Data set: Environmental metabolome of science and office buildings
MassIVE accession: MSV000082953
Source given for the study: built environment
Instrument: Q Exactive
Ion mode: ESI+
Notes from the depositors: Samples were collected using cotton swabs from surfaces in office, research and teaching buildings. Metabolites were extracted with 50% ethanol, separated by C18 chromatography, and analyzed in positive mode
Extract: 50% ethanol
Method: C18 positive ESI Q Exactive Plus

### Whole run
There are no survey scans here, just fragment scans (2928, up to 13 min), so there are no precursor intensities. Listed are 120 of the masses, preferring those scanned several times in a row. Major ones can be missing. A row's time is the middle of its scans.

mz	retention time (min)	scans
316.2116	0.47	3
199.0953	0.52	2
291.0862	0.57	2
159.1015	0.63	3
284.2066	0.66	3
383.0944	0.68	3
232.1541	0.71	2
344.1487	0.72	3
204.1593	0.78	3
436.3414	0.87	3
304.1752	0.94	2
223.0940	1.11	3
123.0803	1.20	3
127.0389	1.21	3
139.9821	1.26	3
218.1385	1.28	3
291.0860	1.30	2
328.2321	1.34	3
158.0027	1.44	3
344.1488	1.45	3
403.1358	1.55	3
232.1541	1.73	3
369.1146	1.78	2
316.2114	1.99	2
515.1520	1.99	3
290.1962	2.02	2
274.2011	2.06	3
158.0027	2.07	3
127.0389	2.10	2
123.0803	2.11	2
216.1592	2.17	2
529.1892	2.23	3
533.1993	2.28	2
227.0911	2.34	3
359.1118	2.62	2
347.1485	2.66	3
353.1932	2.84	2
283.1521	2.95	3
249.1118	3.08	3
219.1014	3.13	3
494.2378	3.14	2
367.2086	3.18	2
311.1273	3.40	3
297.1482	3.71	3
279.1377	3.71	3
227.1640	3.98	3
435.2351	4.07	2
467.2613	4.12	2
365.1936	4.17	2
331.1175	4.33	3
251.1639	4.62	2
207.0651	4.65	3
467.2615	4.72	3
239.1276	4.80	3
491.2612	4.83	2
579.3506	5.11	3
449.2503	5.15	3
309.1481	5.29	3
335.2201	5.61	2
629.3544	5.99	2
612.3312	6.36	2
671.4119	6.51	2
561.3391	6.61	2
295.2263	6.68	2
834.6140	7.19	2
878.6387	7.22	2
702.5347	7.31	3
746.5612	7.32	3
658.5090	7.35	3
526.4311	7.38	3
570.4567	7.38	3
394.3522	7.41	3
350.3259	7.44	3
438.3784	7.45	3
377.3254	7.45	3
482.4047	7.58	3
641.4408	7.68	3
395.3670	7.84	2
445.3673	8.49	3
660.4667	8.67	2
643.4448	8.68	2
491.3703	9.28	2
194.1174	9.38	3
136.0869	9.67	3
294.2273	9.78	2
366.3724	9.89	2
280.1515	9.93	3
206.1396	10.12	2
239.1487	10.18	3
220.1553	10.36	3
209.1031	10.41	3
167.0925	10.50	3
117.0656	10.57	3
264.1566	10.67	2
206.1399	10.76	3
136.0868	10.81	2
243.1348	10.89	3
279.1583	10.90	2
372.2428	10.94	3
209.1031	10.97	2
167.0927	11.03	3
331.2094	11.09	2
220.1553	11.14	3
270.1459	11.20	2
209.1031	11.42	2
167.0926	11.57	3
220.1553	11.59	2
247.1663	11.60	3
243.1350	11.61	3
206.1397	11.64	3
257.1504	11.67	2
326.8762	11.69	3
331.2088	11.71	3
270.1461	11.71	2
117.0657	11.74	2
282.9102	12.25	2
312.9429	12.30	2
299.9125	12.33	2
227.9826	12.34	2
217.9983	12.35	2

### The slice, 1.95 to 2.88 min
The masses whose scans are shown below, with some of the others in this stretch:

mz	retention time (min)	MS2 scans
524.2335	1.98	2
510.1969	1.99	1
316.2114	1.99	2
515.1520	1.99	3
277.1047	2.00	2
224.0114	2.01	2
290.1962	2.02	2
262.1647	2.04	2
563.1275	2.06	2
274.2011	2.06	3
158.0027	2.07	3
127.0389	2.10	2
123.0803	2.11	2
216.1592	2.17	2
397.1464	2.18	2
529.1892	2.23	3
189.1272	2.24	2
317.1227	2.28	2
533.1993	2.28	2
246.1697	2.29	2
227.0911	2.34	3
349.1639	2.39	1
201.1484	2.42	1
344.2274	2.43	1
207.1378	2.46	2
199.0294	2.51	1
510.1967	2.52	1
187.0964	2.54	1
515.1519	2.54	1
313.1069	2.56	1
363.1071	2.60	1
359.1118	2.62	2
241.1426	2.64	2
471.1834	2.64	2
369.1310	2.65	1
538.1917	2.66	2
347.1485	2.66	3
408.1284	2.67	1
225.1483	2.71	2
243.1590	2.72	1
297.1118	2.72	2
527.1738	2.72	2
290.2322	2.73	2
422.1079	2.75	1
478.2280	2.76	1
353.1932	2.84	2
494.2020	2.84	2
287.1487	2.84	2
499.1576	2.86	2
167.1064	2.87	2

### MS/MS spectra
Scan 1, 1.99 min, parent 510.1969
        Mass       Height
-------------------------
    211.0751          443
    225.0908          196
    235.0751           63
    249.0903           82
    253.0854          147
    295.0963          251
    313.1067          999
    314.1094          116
Ion C24H32NO11+, likely [M+NH4]+ of C24H28O11; structure open. (p = 0.90)

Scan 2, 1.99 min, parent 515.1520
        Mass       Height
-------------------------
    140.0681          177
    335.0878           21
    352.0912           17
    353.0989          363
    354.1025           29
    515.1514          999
Comes out with scan 1, and the two masses fit one molecule, C24H28O11, as [M+NH4]+ there and [M+Na]+ here. The ion is then C24H28NaO11+.

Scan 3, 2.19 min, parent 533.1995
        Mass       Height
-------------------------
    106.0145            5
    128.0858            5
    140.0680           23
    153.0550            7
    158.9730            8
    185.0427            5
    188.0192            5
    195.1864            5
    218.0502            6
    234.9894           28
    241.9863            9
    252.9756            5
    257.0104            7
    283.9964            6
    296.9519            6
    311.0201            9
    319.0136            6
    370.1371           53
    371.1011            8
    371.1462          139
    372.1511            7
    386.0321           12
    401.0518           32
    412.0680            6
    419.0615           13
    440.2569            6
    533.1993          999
Ion C25H34NaO11+, likely [M+Na]+ of C25H34O11; structure open. A better scan would help confirm this. (p = 0.73).
Possible structures for C25H34O11 [M+Na]+ (probability): COc1cc(CCc2cc(OC)c(OC3OC(CO)C(O)C(O)C3O)c(OC)c2)cc(OC)c1OC, p=0.13; COc1cc(CCCc2c(OC)cc(O)c(OC)c2OC)ccc1OC1OC(CO)C(O)C(O)C1O, p=0.07; something else, p=0.80

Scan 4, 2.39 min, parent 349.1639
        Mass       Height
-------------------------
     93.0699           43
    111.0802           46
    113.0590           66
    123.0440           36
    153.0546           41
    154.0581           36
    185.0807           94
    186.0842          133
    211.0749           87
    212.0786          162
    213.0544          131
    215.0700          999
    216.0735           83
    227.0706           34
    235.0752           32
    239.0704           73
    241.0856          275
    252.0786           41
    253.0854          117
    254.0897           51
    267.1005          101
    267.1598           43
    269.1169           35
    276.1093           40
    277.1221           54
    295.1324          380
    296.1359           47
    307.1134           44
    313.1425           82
Ion C19H25O6+, likely [M+H]+ of C19H24O6; structure open. (p = 0.71)

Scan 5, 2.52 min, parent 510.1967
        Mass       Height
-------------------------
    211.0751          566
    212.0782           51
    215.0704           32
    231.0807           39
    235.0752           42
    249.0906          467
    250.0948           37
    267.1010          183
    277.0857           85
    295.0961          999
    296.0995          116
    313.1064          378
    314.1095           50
Ion C24H32NO11+, likely [M+NH4]+ of C24H28O11; structure open. (p = 0.95)

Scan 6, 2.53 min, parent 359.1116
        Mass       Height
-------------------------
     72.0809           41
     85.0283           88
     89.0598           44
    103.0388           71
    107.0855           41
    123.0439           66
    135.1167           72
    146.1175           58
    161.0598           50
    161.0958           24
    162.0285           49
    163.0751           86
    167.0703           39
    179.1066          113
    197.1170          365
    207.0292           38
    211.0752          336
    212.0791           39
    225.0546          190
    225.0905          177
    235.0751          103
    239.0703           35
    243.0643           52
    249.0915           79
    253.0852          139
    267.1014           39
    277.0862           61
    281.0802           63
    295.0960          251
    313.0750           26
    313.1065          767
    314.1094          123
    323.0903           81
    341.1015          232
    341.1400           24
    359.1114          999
Ion formula C19H19O7+; adduct and structure open. (p = 0.99)

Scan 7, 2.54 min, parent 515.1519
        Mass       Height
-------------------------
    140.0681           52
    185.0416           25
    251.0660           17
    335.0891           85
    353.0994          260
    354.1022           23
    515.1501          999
Comes out with scan 5, and together they fit one molecule, C24H28O11, as [M+NH4]+ there and [M+Na]+ here. So this ion is probably C24H28NaO11+.

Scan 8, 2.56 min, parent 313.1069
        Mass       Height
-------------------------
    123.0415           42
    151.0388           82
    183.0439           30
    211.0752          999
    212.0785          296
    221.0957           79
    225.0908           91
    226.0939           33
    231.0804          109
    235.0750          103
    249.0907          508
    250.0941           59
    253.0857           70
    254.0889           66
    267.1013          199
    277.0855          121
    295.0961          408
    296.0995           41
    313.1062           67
Ion formula C18H17O5+; adduct and structure open. (p = 1.00)

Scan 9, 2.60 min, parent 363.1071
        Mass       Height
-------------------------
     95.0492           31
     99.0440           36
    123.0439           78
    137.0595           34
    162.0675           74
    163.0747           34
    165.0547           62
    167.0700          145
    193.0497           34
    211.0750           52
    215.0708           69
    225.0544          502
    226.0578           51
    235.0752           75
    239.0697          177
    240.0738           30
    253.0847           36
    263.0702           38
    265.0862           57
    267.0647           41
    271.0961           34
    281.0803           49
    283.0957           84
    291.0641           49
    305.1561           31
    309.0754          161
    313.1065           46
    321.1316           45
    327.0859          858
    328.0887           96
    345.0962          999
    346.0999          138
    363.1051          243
Ion C18H19O8+, likely [M+H]+ of C18H18O8; structure open. (p = 0.95)

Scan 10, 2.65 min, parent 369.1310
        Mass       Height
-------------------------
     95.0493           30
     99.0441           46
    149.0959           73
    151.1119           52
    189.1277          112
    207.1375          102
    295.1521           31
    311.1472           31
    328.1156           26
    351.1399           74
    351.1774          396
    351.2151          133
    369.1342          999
Ion formula C19H22NaO6+; adduct and structure open. This ion alone may not settle the call.

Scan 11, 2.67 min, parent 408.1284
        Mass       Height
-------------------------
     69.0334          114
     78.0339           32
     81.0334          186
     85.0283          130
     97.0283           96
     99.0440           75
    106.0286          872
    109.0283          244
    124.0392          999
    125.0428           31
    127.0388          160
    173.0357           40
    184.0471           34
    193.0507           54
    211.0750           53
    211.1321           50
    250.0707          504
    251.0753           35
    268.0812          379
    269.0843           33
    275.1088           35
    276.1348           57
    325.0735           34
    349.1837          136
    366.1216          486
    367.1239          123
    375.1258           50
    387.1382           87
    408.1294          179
Ion C19H22NO9+, likely [M+H]+ of C19H21NO9; structure open. (p = 0.95). Likely class: Organooxygen compounds.
Possible structures for C19H21NO9 [M+H]+ (probability): COc1cc(O)ccc1OC1OC(COC(=O)c2cccnc2)C(O)C(O)C1O (in silico), p=0.10; COc1cc(OC2OC(COC(=O)c3cccnc3)C(O)C(O)C2O)ccc1O (in silico), p=0.04; something else, p=0.86

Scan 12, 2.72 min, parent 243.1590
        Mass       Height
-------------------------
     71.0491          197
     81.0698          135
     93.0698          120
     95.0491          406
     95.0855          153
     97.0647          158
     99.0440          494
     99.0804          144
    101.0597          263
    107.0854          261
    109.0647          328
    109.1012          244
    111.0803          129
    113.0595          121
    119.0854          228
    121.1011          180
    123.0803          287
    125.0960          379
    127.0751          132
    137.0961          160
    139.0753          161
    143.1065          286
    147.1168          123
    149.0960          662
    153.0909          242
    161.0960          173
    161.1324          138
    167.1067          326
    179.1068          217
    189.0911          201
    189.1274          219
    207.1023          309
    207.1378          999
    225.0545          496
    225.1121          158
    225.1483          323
Ion C13H23O4+, likely [M+H]+ of C13H22O4; structure open. (p = 0.91)

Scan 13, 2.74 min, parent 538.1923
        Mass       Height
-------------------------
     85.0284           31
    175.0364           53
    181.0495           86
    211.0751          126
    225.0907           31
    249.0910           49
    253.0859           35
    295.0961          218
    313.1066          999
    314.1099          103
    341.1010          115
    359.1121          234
Ion C25H32NO12+, likely [M+NH4]+ of C25H28O12; structure open. This ion alone may not settle the call. (p = 0.82)

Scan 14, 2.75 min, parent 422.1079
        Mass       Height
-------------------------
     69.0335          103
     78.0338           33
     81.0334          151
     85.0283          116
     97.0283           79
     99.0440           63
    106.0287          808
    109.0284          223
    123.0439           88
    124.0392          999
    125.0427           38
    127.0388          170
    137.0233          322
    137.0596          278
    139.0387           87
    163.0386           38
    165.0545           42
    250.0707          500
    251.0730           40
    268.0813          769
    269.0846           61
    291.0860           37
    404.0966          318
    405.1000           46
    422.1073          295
Ion formula C19H20NO10+; adduct and structure open. (p = 1.00)

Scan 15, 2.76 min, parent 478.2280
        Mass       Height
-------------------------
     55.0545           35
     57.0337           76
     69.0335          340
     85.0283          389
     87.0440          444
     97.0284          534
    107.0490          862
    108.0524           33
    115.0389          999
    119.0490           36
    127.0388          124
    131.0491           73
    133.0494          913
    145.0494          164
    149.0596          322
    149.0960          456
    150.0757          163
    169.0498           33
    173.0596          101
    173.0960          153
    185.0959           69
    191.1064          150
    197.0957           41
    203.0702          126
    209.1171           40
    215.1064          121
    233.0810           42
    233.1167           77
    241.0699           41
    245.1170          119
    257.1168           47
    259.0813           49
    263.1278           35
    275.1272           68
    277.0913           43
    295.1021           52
Level 2: C21H32O11 | [M+NH4]+ | CC(CCc1ccc(O)cc1)OC1OC(COC2OCC(O)(CO)C2O)C(O)C(O)C1O Isomers are not excluded.

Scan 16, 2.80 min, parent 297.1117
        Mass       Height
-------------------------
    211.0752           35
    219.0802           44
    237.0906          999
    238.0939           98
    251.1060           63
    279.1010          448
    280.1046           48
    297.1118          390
Ion formula C18H17O4+; adduct and structure open. (p = 1.00)

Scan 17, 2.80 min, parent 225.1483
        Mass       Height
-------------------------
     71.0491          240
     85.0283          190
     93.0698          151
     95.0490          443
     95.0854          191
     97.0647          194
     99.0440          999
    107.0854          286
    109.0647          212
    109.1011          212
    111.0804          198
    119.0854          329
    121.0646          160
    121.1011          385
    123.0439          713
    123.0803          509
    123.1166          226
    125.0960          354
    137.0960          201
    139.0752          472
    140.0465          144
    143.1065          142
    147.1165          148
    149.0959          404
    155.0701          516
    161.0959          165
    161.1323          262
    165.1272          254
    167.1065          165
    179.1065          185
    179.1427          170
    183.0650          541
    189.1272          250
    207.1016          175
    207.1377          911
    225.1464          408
Ion formula C13H21O3+; adduct and structure open. (p = 1.00)

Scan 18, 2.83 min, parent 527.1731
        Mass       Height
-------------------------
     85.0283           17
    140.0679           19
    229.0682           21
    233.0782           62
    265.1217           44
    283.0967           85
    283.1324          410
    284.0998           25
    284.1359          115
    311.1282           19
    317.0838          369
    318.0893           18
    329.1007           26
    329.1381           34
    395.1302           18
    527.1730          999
Ion C22H32NaO13+, likely [M+Na]+ of C22H32O13; structure open. (p = 0.99)

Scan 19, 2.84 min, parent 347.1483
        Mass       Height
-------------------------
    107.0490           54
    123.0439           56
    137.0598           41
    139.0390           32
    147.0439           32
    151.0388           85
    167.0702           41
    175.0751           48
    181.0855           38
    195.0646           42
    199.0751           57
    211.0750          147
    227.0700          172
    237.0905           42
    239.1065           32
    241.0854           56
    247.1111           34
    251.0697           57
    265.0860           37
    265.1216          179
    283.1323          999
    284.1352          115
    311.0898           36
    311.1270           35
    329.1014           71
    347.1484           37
Ion C19H23O6+, likely [M+H]+ of C19H22O6; structure open. (p = 0.94)

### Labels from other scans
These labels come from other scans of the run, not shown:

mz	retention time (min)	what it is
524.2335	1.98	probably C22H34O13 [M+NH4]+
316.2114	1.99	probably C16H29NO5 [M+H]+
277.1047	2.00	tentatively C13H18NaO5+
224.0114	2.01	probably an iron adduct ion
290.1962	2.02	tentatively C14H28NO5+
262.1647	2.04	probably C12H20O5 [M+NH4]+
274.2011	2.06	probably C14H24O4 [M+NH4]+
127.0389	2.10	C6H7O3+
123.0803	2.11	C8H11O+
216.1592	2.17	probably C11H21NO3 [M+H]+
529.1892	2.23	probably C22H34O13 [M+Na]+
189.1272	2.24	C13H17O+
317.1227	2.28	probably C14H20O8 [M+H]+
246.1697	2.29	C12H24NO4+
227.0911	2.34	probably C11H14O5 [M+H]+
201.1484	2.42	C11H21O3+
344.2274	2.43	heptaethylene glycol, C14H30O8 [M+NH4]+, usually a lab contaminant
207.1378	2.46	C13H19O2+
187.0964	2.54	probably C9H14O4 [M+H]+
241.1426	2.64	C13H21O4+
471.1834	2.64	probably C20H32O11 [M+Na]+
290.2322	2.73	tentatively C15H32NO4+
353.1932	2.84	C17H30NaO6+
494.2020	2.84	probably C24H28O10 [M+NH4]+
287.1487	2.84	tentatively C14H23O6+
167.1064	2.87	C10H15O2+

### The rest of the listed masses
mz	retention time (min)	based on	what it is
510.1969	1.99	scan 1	probably C24H28O11 [M+NH4]+
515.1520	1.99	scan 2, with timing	probably [M+Na]+ of the molecule that gives 510.1969 (C24H28O11)
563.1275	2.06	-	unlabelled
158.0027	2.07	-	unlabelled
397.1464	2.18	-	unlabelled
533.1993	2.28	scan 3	probably C25H34O11 [M+Na]+
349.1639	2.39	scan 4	probably C19H24O6 [M+H]+
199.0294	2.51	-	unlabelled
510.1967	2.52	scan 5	probably C24H28O11 [M+NH4]+
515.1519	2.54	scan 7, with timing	probably [M+Na]+ of the molecule that gives 510.1967 (C24H28O11)
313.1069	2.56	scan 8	C18H17O5+
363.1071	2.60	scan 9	probably C18H18O8 [M+H]+
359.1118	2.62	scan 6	C19H19O7+
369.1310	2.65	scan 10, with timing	probably [M+Na]+ of the molecule that gives 347.1485 (C19H22O6)
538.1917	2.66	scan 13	probably C25H28O12 [M+NH4]+
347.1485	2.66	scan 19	probably C19H22O6 [M+H]+
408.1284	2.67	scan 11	probably C19H21NO9 [M+H]+
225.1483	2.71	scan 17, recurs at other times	C13H21O3+ (perhaps background, or a peak's tail)
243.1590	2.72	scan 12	probably C13H22O4 [M+H]+
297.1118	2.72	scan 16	C18H17O4+
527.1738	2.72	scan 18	probably C22H32O13 [M+Na]+
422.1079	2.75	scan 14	C19H20NO10+
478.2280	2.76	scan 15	putatively CC(CCc1ccc(O)cc1)OC1OC(COC2OCC(O)(CO)C2O)C(O)C(O)C1O or an isomer, C21H32O11 [M+NH4]+
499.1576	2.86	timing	probably [M+Na]+ of the molecule that gives 494.2020 (C24H28O10)

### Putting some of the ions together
- At 1.99 min, 2 masses probably come from one molecule, C24H28O11: 510.1969 [M+NH4]+ and 515.1520 [M+Na]+.
- At 2.52 min, 2 masses probably come from one molecule, C24H28O11: 510.1967 [M+NH4]+ and 515.1519 [M+Na]+.
- At 2.66 min, 2 masses probably come from one molecule, C19H22O6: 347.1485 [M+H]+ and 369.1310 [M+Na]+.
- At 2.84 min, 2 masses probably come from one molecule, C24H28O10: 494.2020 [M+NH4]+ and 499.1576 [M+Na]+.